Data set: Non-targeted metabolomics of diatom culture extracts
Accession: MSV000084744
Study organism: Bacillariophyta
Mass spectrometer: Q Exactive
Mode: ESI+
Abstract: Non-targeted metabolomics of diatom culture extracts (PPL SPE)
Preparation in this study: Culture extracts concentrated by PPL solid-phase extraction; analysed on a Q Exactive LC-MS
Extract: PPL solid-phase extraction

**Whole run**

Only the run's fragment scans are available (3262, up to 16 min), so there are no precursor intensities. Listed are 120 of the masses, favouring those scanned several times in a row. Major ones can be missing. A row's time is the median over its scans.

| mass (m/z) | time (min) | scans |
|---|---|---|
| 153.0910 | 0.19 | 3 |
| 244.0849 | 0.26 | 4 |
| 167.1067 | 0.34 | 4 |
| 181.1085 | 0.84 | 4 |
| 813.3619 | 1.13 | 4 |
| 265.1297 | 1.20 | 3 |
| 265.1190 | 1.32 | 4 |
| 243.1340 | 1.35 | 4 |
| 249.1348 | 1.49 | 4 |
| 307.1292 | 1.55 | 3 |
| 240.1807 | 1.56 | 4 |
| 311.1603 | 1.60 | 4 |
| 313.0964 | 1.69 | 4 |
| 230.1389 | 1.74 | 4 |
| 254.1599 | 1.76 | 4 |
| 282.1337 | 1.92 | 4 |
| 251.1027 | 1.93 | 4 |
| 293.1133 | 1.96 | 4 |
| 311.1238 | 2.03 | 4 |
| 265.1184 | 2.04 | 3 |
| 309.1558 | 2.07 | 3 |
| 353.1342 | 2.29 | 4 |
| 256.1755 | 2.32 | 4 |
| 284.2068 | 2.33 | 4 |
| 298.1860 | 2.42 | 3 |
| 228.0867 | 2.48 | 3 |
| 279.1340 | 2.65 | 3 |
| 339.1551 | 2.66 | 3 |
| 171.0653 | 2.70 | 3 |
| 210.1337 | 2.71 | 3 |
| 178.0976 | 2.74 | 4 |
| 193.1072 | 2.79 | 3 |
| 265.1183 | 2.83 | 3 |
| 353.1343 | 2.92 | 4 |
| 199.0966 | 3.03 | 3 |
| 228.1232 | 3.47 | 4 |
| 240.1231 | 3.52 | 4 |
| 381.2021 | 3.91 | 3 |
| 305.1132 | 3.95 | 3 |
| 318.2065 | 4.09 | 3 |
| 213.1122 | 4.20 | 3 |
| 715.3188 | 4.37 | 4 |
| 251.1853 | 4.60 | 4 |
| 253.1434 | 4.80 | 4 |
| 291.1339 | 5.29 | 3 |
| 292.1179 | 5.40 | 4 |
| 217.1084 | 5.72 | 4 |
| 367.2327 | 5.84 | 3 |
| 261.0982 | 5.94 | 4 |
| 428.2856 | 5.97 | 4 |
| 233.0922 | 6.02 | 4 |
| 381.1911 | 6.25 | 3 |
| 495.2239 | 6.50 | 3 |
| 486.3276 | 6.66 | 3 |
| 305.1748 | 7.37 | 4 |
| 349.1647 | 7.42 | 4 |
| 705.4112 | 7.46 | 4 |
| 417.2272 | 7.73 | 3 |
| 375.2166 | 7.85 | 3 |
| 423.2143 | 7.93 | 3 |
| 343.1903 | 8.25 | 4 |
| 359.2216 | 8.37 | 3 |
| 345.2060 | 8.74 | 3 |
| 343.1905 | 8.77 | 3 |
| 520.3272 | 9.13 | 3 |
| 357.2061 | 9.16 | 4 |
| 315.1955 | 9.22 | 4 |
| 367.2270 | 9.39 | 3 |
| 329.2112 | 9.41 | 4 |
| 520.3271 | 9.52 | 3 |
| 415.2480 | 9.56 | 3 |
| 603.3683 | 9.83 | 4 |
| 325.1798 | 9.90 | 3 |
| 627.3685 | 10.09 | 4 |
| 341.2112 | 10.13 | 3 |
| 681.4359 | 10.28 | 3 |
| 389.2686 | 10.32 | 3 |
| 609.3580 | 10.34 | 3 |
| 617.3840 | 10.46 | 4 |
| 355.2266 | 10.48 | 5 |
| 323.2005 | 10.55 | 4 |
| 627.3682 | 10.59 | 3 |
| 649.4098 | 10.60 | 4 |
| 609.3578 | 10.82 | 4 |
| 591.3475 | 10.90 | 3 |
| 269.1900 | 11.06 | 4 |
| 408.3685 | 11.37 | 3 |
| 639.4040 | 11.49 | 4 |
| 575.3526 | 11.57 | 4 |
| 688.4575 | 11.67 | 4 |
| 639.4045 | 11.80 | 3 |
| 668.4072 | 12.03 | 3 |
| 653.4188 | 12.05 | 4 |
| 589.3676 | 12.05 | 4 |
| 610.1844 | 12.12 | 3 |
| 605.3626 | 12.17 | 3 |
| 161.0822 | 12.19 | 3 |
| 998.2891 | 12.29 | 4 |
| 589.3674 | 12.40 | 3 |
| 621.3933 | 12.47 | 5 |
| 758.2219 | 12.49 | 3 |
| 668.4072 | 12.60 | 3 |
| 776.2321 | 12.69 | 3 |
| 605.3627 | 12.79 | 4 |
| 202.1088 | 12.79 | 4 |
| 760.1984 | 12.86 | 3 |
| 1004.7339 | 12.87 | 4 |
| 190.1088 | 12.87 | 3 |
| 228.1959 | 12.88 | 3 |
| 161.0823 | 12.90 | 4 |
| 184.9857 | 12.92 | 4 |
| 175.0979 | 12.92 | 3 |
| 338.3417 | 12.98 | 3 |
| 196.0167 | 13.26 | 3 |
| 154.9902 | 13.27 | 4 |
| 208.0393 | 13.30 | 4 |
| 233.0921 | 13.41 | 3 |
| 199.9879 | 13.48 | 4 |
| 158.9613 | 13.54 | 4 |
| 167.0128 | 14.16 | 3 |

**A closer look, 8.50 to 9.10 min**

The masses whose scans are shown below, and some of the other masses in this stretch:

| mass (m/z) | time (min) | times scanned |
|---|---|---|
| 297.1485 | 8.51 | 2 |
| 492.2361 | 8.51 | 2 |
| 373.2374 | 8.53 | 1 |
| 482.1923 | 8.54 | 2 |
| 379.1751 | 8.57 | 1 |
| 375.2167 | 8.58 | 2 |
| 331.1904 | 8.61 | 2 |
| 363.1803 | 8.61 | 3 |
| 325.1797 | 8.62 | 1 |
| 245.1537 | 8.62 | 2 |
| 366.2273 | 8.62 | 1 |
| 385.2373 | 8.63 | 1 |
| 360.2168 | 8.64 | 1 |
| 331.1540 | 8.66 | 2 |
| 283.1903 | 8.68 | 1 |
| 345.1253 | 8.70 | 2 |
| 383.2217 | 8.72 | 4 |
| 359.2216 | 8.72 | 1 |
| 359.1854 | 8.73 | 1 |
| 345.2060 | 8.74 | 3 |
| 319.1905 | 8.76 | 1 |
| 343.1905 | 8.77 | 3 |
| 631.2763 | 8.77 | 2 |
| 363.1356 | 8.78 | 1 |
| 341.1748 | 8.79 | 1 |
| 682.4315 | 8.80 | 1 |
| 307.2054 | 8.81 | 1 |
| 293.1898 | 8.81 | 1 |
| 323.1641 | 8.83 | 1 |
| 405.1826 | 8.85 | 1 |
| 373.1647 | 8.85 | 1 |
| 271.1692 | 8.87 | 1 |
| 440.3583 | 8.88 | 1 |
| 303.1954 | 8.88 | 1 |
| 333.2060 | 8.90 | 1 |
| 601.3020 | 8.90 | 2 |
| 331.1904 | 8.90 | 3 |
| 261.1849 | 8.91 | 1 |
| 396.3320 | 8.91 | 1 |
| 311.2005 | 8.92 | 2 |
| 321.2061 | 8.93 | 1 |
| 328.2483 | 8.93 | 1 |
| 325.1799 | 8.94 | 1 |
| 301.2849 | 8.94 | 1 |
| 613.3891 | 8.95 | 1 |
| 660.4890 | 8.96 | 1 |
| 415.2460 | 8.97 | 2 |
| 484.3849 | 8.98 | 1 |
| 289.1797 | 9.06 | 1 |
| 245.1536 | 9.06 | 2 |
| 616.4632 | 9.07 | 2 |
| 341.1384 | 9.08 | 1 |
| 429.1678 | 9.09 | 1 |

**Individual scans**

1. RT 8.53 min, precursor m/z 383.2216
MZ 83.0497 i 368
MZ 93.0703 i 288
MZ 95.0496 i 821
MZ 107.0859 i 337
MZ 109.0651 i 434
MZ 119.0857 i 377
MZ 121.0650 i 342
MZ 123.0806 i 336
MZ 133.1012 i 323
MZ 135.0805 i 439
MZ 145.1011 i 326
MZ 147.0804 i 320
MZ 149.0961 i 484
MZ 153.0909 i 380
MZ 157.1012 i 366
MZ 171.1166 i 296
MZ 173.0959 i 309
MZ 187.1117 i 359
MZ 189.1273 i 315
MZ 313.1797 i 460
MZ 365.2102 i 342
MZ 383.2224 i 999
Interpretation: Composition C24H31O4+; not identified further. Estimated probability 1.00.
Assigned peaks: 383.2224: precursor; 313.1797: C20H25O3+ (loss of C4H6O); 189.1273: C13H17O+; 187.1117: C13H15O+; 173.0959: C12H13O+; 171.1166: C13H15+; 157.1012: C12H13+; 153.0909: C9H13O2+; 147.0804: C10H11O+; 121.0650: C8H9O+; 119.0857: C9H11+; 109.0651: C7H9O+; 107.0859: C8H11+; 95.0496: C6H7O+; 93.0703: C7H9+; 83.0497: C5H7O+

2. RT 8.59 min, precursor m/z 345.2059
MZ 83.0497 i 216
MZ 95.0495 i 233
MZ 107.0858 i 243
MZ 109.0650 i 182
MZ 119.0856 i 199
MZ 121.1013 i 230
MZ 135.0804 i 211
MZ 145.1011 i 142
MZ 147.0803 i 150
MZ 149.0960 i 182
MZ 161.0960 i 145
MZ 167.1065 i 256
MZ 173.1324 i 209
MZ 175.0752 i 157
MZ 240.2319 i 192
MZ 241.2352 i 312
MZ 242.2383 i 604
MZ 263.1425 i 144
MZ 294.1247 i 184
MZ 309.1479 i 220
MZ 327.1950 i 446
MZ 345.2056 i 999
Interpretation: Likely formula C21H28O4 ([M+H]+, ion C21H29O4+). Estimated probability 0.84.
Assigned peaks: 345.2056: precursor; 327.1950: C21H27O3+ (loss of H2O); 263.1425: C19H19O+; 175.0752: C11H11O2+; 173.1324: C13H17+; 167.1065: C10H15O2+; 161.0960: C11H13O+; 147.0803: C10H11O+; 119.0856: C9H11+; 109.0650: C7H9O+; 107.0858: C8H11+; 95.0495: C6H7O+; 83.0497: C5H7O+
Possible structures for C21H28O4 [M+H]+ (probability): 0.14 21-hydroxypregn-4-ene-3,11,20-trione, CC12CCC(=O)C=C1CCC1C2C(=O)CC2(C)C(C(=O)CO)CCC12; 0.86 none of these

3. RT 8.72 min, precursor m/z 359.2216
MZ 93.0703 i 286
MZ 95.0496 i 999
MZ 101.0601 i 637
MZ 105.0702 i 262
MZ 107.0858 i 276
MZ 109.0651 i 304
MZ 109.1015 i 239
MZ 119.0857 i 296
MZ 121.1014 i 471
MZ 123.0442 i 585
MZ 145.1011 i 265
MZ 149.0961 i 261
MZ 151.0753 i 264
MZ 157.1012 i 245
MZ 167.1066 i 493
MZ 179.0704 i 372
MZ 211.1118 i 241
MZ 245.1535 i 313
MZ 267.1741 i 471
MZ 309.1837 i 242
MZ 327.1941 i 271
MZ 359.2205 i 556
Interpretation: Composition C22H31O4+; not identified further. Estimated probability 1.00.
Assigned peaks: 359.2205: precursor; 267.1741: C19H23O+ (loss of C3H8O3); 245.1535: C16H21O2+; 211.1118: C15H15O+; 179.0704: C10H11O3+; 167.1066: C10H15O2+; 157.1012: C12H13+; 151.0753: C9H11O2+; 123.0442: C7H7O2+; 119.0857: C9H11+; 109.1015: C8H13+; 109.0651: C7H9O+; 107.0858: C8H11+; 105.0702: C8H9+; 101.0601: C5H9O2+; 95.0496: C6H7O+; 93.0703: C7H9+

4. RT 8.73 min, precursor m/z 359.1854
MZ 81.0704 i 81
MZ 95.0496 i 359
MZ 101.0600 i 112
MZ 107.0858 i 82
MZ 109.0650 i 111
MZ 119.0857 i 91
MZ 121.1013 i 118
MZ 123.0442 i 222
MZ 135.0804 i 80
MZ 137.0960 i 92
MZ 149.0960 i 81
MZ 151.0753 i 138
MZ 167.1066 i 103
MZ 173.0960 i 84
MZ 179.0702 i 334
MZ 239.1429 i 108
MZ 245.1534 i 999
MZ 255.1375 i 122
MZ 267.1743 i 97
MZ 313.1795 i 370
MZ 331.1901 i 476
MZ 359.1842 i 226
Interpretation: Composition C21H27O5+; not identified further. Estimated probability 1.00.
Assigned peaks: 359.1842: precursor; 331.1901: C20H27O4+ (loss of CO); 313.1795: C20H25O3+ (loss of CH2O2); 267.1743: C19H23O+ (loss of C2H4O4); 255.1375: C17H19O2+; 245.1534: C16H21O2+; 239.1429: C17H19O+; 179.0702: C10H11O3+; 173.0960: C12H13O+; 167.1066: C10H15O2+; 151.0753: C9H11O2+; 137.0960: C9H13O+; 123.0442: C7H7O2+; 119.0857: C9H11+; 109.0650: C7H9O+; 107.0858: C8H11+; 101.0600: C5H9O2+; 95.0496: C6H7O+; 81.0704: C6H9+

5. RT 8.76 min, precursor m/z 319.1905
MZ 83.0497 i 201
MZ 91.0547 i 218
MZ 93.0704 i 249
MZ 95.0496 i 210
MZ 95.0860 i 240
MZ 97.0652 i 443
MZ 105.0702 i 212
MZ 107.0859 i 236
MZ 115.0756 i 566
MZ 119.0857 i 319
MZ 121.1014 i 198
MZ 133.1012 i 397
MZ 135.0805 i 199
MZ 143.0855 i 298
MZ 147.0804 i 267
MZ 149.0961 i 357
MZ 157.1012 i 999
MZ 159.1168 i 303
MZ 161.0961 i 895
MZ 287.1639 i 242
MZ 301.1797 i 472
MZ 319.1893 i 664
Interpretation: Composition C19H27O4+; not identified further. Estimated probability 1.00.
Assigned peaks: 319.1893: precursor; 301.1797: C19H25O3+ (loss of H2O); 287.1639: C18H23O3+ (loss of CH4O); 161.0961: C11H13O+; 159.1168: C12H15+; 157.1012: C12H13+; 147.0804: C10H11O+; 143.0855: C11H11+; 119.0857: C9H11+; 115.0756: C6H11O2+; 107.0859: C8H11+; 105.0702: C8H9+; 97.0652: C6H9O+; 95.0860: C7H11+; 95.0496: C6H7O+; 93.0704: C7H9+; 91.0547: C7H7+; 83.0497: C5H7O+

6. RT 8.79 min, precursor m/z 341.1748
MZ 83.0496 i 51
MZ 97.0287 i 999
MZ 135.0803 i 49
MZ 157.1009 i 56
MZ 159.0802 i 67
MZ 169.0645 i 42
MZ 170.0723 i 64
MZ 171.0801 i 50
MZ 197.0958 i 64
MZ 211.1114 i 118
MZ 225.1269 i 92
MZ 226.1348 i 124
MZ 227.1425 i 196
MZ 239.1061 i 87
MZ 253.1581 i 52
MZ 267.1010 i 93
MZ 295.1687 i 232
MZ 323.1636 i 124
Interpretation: Composition C21H25O4+; not identified further. Estimated probability 1.00.
Assigned peaks: 323.1636: C21H23O3+ (loss of H2O); 295.1687: C20H23O2+ (loss of CH2O2); 267.1010: C17H15O3+ (loss of C4H10O); 253.1581: C18H21O+ (loss of C3H4O3); 239.1061: C16H15O2+; 227.1425: C16H19O+; 226.1348: C16H18O+•; 225.1269: C16H17O+; 211.1114: C15H15O+; 197.0958: C14H13O+; 171.0801: C12H11O+; 169.0645: C12H9O+; 159.0802: C11H11O+; 157.1009: C12H13+; 97.0287: C5H5O2+; 83.0496: C5H7O+

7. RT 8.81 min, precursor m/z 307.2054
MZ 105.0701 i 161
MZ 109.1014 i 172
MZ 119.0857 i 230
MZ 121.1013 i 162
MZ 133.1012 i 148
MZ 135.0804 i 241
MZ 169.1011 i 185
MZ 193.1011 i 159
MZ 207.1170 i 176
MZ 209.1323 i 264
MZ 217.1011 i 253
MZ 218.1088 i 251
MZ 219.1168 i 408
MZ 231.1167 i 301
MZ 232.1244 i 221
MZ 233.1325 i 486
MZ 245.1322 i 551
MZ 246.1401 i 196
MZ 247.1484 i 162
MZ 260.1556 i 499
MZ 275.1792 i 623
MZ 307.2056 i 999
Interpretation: Ion formula probably C22H27O+. Estimated probability 0.75.
Assigned peaks: 307.2056: precursor; 275.1792: C21H23+ (loss of CH4O); 260.1556: C20H20+•; 247.1484: C19H19+ (loss of C3H8O); 246.1401: C19H18+•; 245.1322: C19H17+; 233.1325: C18H17+ (loss of C4H10O); 232.1244: C18H16+•; 219.1168: C17H15+ (loss of C5H12O); 218.1088: C17H14+•; 209.1323: C16H17+ (loss of C6H10O); 207.1170: C16H15+; 193.1011: C15H13+; 169.1011: C13H13+; 119.0857: C9H11+; 109.1014: C8H13+; 105.0701: C8H9+

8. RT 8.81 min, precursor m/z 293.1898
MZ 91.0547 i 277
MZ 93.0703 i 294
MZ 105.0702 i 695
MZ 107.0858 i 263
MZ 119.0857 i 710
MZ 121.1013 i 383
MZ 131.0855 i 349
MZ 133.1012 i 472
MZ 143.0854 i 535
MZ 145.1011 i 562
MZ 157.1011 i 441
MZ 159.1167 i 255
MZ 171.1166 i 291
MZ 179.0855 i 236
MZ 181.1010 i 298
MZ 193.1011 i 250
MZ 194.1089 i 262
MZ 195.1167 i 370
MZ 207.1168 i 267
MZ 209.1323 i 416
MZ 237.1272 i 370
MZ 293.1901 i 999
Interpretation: Ion formula probably C21H25O+. Estimated probability 0.84.
Assigned peaks: 293.1901: precursor; 237.1272: C17H17O+ (loss of C4H8); 209.1323: C16H17+ (loss of C5H8O); 207.1168: C16H15+ (loss of C5H10O); 195.1167: C15H15+ (loss of C6H10O); 194.1089: C15H14+•; 193.1011: C15H13+; 181.1010: C14H13+; 179.0855: C14H11+; 171.1166: C13H15+; 159.1167: C12H15+; 157.1011: C12H13+; 143.0854: C11H11+; 131.0855: C10H11+; 119.0857: C9H11+; 107.0858: C8H11+; 105.0702: C8H9+; 93.0703: C7H9+; 91.0547: C7H7+

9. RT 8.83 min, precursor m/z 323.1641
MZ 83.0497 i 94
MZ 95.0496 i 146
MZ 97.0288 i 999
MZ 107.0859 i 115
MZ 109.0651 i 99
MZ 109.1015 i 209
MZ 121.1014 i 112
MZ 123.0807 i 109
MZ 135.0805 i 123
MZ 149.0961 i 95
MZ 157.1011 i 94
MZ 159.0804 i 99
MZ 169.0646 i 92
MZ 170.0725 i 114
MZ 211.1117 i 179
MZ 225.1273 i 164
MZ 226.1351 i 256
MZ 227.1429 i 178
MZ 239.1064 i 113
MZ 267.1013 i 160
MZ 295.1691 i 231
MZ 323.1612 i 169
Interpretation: Ion formula probably C21H23O3+. Estimated probability 0.82.
Assigned peaks: 323.1612: precursor; 295.1691: C20H23O2+ (loss of CO); 267.1013: C17H15O3+ (loss of C4H8); 239.1064: C16H15O2+ (loss of C5H8O); 227.1429: C16H19O+ (loss of C5H4O2); 226.1351: C16H18O+•; 225.1273: C16H17O+ (loss of C5H6O2); 211.1117: C15H15O+; 170.0725: C12H10O+•; 169.0646: C12H9O+; 159.0804: C11H11O+; 157.1011: C12H13+; 109.1015: C8H13+; 109.0651: C7H9O+; 107.0859: C8H11+; 97.0288: C5H5O2+; 95.0496: C6H7O+; 83.0497: C5H7O+

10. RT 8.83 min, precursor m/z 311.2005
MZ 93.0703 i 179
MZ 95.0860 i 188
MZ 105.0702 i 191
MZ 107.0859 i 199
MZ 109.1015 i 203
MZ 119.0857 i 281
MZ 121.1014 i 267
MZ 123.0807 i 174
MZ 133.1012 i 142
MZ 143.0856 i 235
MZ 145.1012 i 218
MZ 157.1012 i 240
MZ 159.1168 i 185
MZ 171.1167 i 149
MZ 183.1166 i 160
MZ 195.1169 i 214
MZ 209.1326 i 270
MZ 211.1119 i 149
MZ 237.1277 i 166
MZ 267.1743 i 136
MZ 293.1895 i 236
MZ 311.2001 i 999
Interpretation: Composition C21H27O2+; not identified further. Estimated probability 1.00.
Assigned peaks: 311.2001: precursor; 293.1895: C21H25O+ (loss of H2O); 267.1743: C19H23O+ (loss of C2H4O); 237.1277: C17H17O+ (loss of C4H10O); 211.1119: C15H15O+; 209.1326: C16H17+; 195.1169: C15H15+; 183.1166: C14H15+; 171.1167: C13H15+; 159.1168: C12H15+; 157.1012: C12H13+; 143.0856: C11H11+; 119.0857: C9H11+; 109.1015: C8H13+; 107.0859: C8H11+; 105.0702: C8H9+; 95.0860: C7H11+; 93.0703: C7H9+

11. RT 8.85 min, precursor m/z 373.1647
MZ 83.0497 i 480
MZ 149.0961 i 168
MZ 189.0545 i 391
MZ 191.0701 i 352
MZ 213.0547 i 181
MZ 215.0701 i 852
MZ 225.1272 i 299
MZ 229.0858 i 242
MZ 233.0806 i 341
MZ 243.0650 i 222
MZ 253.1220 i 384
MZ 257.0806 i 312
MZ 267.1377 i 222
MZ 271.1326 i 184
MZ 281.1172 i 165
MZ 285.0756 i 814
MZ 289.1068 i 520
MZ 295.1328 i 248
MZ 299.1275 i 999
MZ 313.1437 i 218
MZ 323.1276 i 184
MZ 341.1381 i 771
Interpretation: Composition C21H25O6+; not identified further. Estimated probability 0.96.
Assigned peaks: 341.1381: C20H21O5+ (loss of CH4O); 323.1276: C20H19O4+; 313.1437: C19H21O4+ (loss of C2H4O2); 299.1275: C18H19O4+ (loss of C3H6O2); 295.1328: C19H19O3+ (loss of C2H6O3); 289.1068: C16H17O5+ (loss of C5H8O); 285.0756: C16H13O5+ (loss of C5H12O); 281.1172: C18H17O3+ (loss of C3H8O3); 271.1326: C17H19O3+; 267.1377: C18H19O2+; 257.0806: C15H13O4+; 253.1220: C17H17O2+; 243.0650: C14H11O4+; 233.0806: C13H13O4+; 229.0858: C14H13O3+; 225.1272: C16H17O+; 215.0701: C13H11O3+; 213.0547: C13H9O3+; 191.0701: C11H11O3+; 189.0545: C11H9O3+; 83.0497: C5H7O+

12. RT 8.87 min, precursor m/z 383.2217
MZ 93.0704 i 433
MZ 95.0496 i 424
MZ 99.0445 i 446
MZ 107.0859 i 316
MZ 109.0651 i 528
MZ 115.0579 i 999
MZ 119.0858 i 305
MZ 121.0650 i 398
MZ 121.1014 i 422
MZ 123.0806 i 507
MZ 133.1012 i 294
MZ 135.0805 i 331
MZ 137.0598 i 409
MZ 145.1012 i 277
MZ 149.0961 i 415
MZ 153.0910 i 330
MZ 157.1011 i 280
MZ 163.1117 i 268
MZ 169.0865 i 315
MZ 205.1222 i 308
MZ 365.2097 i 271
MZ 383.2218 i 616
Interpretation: Likely formula C24H30O4 ([M+H]+, ion C24H31O4+). Estimated probability 0.86.
Assigned peaks: 383.2218: precursor; 205.1222: C13H17O2+; 169.0865: C9H13O3+; 163.1117: C11H15O+; 157.1011: C12H13+; 153.0910: C9H13O2+; 137.0598: C8H9O2+; 121.0650: C8H9O+; 119.0858: C9H11+; 109.0651: C7H9O+; 107.0859: C8H11+; 99.0445: C5H7O2+; 95.0496: C6H7O+; 93.0704: C7H9+

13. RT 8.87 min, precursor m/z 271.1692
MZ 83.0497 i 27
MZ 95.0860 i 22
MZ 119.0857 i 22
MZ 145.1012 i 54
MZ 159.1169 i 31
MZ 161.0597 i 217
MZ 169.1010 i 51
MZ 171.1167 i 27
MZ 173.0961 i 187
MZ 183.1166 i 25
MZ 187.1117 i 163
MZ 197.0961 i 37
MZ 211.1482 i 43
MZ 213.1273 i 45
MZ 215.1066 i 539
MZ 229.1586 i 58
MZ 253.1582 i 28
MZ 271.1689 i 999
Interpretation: Composition C18H23O2+; not identified further. Estimated probability 1.00.
Assigned peaks: 271.1689: precursor; 253.1582: C18H21O+ (loss of H2O); 229.1586: C16H21O+ (loss of C2H2O); 215.1066: C14H15O2+ (loss of C4H8); 213.1273: C15H17O+ (loss of C3H6O); 211.1482: C16H19+ (loss of C2H4O2); 197.0961: C14H13O+ (loss of C4H10O); 187.1117: C13H15O+ (loss of C5H8O); 183.1166: C14H15+ (loss of C4H8O2); 173.0961: C12H13O+ (loss of C6H10O); 171.1167: C13H15+; 169.1010: C13H13+; 161.0597: C10H9O2+; 159.1169: C12H15+; 119.0857: C9H11+; 95.0860: C7H11+; 83.0497: C5H7O+

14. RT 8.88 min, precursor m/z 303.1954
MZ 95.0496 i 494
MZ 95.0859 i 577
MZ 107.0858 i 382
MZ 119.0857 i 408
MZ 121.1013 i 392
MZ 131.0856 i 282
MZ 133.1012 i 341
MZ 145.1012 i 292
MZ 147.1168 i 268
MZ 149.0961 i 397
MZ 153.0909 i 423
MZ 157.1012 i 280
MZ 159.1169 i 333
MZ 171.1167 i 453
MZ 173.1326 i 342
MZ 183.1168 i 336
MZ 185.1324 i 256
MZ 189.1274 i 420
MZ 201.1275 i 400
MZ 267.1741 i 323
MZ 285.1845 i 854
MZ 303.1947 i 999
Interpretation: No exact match. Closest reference: androstanedione, CC12CCC3C(CCC4CC(=O)CCC43C)C1CCC2=O ([M+H]+ 289.2162), shifted by +13.9793 (+O -H2). Formula C19H26O3, [M+H]+. The formula is firmer than the structure.
Assigned peaks: 303.1947: precursor; 285.1845: C19H25O2+ (loss of H2O); 267.1741: C19H23O+ (loss of 2 H2O); 201.1275: C14H17O+; 189.1274: C13H17O+; 185.1324: C14H17+; 183.1168: C14H15+; 173.1326: C13H17+; 171.1167: C13H15+; 159.1169: C12H15+; 157.1012: C12H13+; 147.1168: C11H15+; 131.0856: C10H11+; 119.0857: C9H11+; 107.0858: C8H11+; 95.0859: C7H11+; 95.0496: C6H7O+

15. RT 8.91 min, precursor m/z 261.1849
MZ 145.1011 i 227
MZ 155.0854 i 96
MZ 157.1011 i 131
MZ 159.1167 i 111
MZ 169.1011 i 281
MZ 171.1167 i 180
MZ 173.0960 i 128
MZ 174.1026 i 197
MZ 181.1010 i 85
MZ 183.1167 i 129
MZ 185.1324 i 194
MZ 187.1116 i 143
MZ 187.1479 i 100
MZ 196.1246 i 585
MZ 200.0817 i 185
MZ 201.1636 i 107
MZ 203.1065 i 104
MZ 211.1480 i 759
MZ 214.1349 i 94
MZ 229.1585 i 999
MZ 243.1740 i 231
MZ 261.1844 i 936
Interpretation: Composition C17H25O2+; not identified further. Estimated probability 1.00.
Assigned peaks: 261.1844: precursor; 243.1740: C17H23O+ (loss of H2O); 229.1585: C16H21O+ (loss of CH4O); 211.1480: C16H19+; 203.1065: C13H15O2+ (loss of C4H10); 201.1636: C15H21+ (loss of C2H4O2); 196.1246: C15H16+•; 187.1479: C14H19+ (loss of C3H6O2); 187.1116: C13H15O+ (loss of C4H10O); 185.1324: C14H17+ (loss of C3H8O2); 183.1167: C14H15+; 181.1010: C14H13+; 173.0960: C12H13O+ (loss of C5H12O); 171.1167: C13H15+ (loss of C4H10O2); 159.1167: C12H15+; 157.1011: C12H13+

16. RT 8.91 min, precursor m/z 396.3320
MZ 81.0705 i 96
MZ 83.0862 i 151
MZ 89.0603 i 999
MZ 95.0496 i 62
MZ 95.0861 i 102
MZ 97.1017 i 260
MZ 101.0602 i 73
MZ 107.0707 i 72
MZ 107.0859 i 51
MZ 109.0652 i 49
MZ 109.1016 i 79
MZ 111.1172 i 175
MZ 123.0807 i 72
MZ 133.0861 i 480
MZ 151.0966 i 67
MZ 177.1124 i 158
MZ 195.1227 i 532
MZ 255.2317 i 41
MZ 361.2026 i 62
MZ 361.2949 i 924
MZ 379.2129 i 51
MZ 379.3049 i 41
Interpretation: Likely formula C20H42O6 ([M+NH4]+, ion C20H46NO6+). Estimated probability 0.97.
Assigned peaks: 379.3049: C20H43O6+ (loss of NH3); 361.2949: C20H41O5+ (loss of H2O + NH3); 195.1227: C8H19O5+; 177.1124: C8H17O4+; 151.0966: C6H15O4+; 111.1172: C8H15+; 109.1016: C8H13+; 109.0652: C7H9O+; 107.0859: C8H11+; 107.0707: C4H11O3+; 101.0602: C5H9O2+; 97.1017: C7H13+; 95.0861: C7H11+; 95.0496: C6H7O+; 89.0603: C4H9O2+; 83.0862: C6H11+; 81.0705: C6H9+
Possible structures for C20H42O6 [M+NH4]+ (probability): 0.23 CCCCCCCCCCC(O)COCCOCCOCCOCCO; 0.06 OCCCCCCCCCCCCOCCOCCOCCOCCO; 0.71 none of these

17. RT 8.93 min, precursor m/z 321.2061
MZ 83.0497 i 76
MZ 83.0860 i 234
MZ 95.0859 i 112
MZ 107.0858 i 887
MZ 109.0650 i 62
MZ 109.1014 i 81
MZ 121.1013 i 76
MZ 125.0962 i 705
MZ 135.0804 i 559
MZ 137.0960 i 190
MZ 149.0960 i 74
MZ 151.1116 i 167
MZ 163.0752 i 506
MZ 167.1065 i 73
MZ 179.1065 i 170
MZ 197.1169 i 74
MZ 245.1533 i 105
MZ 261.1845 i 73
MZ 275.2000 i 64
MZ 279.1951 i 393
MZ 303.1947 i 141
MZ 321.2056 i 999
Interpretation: Likely formula C19H28O4 ([M+H]+, ion C19H29O4+). Estimated probability 0.86.
Assigned peaks: 321.2056: precursor; 279.1951: C17H27O3+ (loss of C2H2O); 275.2000: C18H27O2+ (loss of CH2O2); 261.1845: C17H25O2+ (loss of C2H4O2); 245.1533: C16H21O2+ (loss of C3H8O2); 197.1169: C11H17O3+; 179.1065: C11H15O2+; 167.1065: C10H15O2+; 163.0752: C10H11O2+; 151.1116: C10H15O+; 137.0960: C9H13O+; 125.0962: C8H13O+; 109.1014: C8H13+; 109.0650: C7H9O+; 107.0858: C8H11+; 95.0859: C7H11+; 83.0860: C6H11+; 83.0497: C5H7O+

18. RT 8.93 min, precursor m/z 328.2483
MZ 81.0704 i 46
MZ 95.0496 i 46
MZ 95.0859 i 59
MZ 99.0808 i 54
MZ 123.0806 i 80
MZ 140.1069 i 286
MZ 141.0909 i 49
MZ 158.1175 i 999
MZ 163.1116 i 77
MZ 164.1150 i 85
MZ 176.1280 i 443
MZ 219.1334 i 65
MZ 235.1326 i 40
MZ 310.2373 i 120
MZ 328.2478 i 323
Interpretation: Likely CC(C)CC1NC(=O)CCCCCCCC(C)OC(=O)CC1O or a close isomer (C18H33NO4, [M+H]+). Estimated probability 0.74.
Assigned peaks: 328.2478: precursor; 310.2373: C18H32NO3+ (loss of H2O); 176.1280: C8H18NO3+; 163.1116: C11H15O+; 158.1175: C8H16NO2+; 141.0909: C8H13O2+; 140.1069: C8H14NO+; 99.0808: C6H11O+; 95.0859: C7H11+; 95.0496: C6H7O+; 81.0704: C6H9+
Possible structures for C18H33NO4 [M+H]+ (probability): 0.31 CC(C)CC1NC(=O)CCCCCCCC(C)OC(=O)CC1O; 0.69 none of these

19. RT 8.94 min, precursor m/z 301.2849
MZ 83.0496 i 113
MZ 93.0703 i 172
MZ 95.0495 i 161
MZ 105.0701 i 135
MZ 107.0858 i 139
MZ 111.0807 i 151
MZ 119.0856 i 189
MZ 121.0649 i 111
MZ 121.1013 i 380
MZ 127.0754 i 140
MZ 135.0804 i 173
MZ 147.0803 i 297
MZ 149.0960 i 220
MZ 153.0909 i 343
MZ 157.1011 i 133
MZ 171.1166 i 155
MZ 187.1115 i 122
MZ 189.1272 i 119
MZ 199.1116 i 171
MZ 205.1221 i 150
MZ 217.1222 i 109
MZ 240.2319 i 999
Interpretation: Formula candidates: C17H37N2O2+, score 0.52. If right, neutral C17H36N2O2, [M+H]+. Under C17H37N2O2+: assigned ions: 240.2319 C15H30NO+, 153.0909 C9H13O2+, 127.0754 C7H11O2+, 121.0649 C8H9O+, 119.0856 C9H11+, 111.0807 C7H11O+, 107.0858 C8H11+, 105.0701 C8H9+, 95.0495 C6H7O+, 93.0703 C7H9+, 83.0496 C5H7O+.

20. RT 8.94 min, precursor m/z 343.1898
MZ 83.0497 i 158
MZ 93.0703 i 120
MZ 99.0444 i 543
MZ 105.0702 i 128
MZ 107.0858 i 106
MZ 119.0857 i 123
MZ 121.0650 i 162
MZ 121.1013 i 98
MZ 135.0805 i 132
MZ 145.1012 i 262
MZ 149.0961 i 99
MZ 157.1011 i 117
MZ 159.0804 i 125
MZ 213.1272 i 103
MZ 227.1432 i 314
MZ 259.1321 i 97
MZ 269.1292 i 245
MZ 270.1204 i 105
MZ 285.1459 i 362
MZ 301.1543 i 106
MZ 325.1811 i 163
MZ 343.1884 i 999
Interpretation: Fragments with one fitting formula: 157.1011 C12H13+, 121.0650 C8H9O+, 119.0857 C9H11+, 107.0858 C8H11+, 105.0702 C8H9+, 99.0444 C5H7O2+, 93.0703 C7H9+, 83.0497 C5H7O+.

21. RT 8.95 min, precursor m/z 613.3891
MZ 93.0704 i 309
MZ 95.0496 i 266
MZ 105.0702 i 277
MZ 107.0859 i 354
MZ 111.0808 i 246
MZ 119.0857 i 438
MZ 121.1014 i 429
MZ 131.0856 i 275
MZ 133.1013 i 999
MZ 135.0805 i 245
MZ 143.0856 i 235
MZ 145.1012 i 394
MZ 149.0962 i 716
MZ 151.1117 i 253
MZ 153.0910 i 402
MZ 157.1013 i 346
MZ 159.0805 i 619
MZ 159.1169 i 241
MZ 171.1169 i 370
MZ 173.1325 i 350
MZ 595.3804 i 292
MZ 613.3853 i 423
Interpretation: Likely formula C40H52O5 ([M+H]+, ion C40H53O5+). Estimated probability 0.86. Likely class: Prenol lipids.
Assigned peaks: 613.3853: precursor; 595.3804: C40H51O4+ (loss of H2O); 173.1325: C13H17+; 171.1169: C13H15+; 159.1169: C12H15+; 159.0805: C11H11O+; 157.1013: C12H13+; 153.0910: C9H13O2+; 151.1117: C10H15O+; 143.0856: C11H11+; 131.0856: C10H11+; 119.0857: C9H11+; 111.0808: C7H11O+; 107.0859: C8H11+; 105.0702: C8H9+; 95.0496: C6H7O+; 93.0704: C7H9+

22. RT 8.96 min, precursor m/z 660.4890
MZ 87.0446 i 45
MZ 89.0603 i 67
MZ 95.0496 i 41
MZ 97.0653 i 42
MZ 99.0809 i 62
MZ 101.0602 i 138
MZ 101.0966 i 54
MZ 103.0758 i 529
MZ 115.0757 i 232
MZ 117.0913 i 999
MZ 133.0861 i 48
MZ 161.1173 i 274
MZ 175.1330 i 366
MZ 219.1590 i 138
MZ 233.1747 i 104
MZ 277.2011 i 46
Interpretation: Likely formula C32H66O12 ([M+NH4]+, ion C32H70NO12+). Estimated probability 0.98.
Assigned peaks: 277.2011: C14H29O5+; 233.1747: C12H25O4+; 219.1590: C11H23O4+; 175.1330: C9H19O3+; 161.1173: C8H17O3+; 117.0913: C6H13O2+; 115.0757: C6H11O2+; 103.0758: C5H11O2+; 101.0966: C6H13O+; 101.0602: C5H9O2+; 99.0809: C6H11O+; 97.0653: C6H9O+; 95.0496: C6H7O+; 89.0603: C4H9O2+; 87.0446: C4H7O2+
Possible structures for C32H66O12 [M+NH4]+ (probability): 0.08 CC(O)COC(C)COC(C)COC(C)COC(C)COC(C)COC(C)COC(C)COC(C)COC(C)COCCO (in silico); 0.06 CC(CO)OCC(C)OCC(C)OCC(C)OCC(C)OCC(C)OCC(C)OCC(C)OCC(C)OCC(C)OCCO (in silico); 0.04 CCOCC(O)COC(C)COC(C)COC(C)COC(C)COC(C)COC(C)COC(C)COC(C)COC(C)CO; 0.82 none of these

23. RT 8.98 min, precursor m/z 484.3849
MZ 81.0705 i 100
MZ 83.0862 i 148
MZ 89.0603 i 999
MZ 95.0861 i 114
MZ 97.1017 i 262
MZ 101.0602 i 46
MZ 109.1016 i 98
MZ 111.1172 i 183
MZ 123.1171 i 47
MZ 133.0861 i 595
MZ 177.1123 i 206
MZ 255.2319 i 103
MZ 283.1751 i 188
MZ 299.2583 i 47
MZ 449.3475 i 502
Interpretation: Likely formula C24H50O8 ([M+NH4]+, ion C24H54NO8+). Estimated probability 0.99.
Assigned peaks: 449.3475: C24H49O7+ (loss of H2O + NH3); 283.1751: C12H27O7+; 255.2319: C16H31O2+; 177.1123: C8H17O4+; 123.1171: C9H15+; 111.1172: C8H15+; 109.1016: C8H13+; 101.0602: C5H9O2+; 97.1017: C7H13+; 95.0861: C7H11+; 89.0603: C4H9O2+; 83.0862: C6H11+; 81.0705: C6H9+
Possible structures for C24H50O8 [M+NH4]+ (probability): 0.48 CCCCCCCCCCC(O)COCCOCCOCCOCCOCCOCCO; 0.04 OCCCCCCCCCCCCOCCOCCOCCOCCOCCOCCO; 0.48 none of these

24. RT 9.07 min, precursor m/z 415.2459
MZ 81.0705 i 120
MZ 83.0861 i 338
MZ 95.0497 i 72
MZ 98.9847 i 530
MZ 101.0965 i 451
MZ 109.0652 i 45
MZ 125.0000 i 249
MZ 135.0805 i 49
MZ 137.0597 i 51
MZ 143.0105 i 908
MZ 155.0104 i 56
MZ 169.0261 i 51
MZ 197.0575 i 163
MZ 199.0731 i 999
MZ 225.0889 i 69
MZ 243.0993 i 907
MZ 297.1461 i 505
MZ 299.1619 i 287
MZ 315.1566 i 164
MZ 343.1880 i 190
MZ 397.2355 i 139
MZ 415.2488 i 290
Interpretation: [M+H]+ of C18H39O8P; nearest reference CCCCOCCOP(=O)(OCCOCCCC)OCCOCCC(C)O, or a close isomer.
Assigned peaks: 415.2488: precursor; 397.2355: C18H38O7P+ (loss of H2O); 343.1880: C14H32O7P+ (loss of C4H8O); 315.1566: C12H28O7P+; 299.1619: C12H28O6P+; 297.1461: C12H26O6P+; 243.0993: C8H20O6P+; 225.0889: C8H18O5P+; 199.0731: C6H16O5P+; 197.0575: C6H14O5P+; 169.0261: C4H10O5P+; 155.0104: C3H8O5P+; 143.0105: C2H8O5P+; 125.0000: C2H6O4P+; 101.0965: C6H13O+; 98.9847: H4O4P+; 83.0861: C6H11+; 81.0705: C6H9+

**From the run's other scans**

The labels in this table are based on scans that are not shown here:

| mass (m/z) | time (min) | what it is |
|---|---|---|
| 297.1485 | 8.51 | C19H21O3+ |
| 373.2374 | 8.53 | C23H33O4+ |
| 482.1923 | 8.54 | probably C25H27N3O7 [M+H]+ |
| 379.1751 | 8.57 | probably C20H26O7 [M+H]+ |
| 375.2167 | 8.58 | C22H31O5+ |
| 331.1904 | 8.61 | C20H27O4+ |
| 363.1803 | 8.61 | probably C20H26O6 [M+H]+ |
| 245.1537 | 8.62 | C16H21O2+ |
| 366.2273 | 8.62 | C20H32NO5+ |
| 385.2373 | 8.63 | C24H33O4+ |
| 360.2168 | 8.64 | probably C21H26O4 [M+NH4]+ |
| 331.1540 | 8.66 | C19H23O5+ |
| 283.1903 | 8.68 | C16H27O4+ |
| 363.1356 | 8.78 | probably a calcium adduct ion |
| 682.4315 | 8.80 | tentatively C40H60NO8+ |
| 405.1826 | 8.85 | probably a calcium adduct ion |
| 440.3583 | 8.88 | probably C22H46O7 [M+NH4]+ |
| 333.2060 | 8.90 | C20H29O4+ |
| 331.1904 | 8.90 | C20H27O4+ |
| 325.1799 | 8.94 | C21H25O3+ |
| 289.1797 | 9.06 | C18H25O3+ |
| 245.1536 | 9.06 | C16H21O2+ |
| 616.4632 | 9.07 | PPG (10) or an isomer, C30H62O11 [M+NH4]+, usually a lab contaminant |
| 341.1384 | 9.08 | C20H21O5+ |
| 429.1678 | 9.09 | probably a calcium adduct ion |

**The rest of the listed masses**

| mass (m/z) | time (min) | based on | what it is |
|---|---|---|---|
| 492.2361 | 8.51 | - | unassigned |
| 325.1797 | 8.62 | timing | probably [M+H-H2O]+ of the molecule that gives 360.2168 (C21H26O4) |
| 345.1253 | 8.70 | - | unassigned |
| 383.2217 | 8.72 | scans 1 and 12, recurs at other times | probably C24H30O4 [M+H]+ (perhaps background, or a peak's tail) |
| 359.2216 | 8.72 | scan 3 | C22H31O4+ |
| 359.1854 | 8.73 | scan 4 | C21H27O5+ |
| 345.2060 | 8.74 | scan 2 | probably C21H28O4 [M+H]+ |
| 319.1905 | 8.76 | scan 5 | C19H27O4+ |
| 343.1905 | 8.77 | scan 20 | unassigned |
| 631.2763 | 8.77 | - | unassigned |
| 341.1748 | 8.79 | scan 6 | C21H25O4+ |
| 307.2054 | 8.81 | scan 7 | tentatively C22H27O+ |
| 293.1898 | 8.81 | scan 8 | tentatively C21H25O+ |
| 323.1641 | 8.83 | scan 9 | tentatively C21H23O3+ |
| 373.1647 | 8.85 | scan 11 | C21H25O6+ |
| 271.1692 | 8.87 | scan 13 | C18H23O2+ |
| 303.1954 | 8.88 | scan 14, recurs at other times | probably C19H26O3 [M+H]+ (perhaps background, or a peak's tail) |
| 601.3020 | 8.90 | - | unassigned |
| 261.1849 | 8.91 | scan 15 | C17H25O2+ |
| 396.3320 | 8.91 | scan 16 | probably C20H42O6 [M+NH4]+ |
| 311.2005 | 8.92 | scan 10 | C21H27O2+ |
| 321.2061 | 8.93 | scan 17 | probably C19H28O4 [M+H]+ |
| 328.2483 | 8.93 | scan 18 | likely CC(C)CC1NC(=O)CCCCCCCC(C)OC(=O)CC1O or an isomer, C18H33NO4 [M+H]+ |
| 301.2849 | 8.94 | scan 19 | unassigned |
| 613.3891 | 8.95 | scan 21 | probably C40H52O5 [M+H]+ |
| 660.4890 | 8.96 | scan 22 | probably C32H66O12 [M+NH4]+ |
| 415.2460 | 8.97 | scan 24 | tentatively CCCCOCCOP(=O)(OCCOCCCC)OCCOCCC(C)O or an isomer, C18H39O8P [M+H]+, usually a lab contaminant |
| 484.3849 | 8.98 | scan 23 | probably C24H50O8 [M+NH4]+ |

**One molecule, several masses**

- At 8.64 min, 2 masses probably come from one molecule, C21H26O4: 360.2168 [M+NH4]+ and 325.1797 [M+H-H2O]+.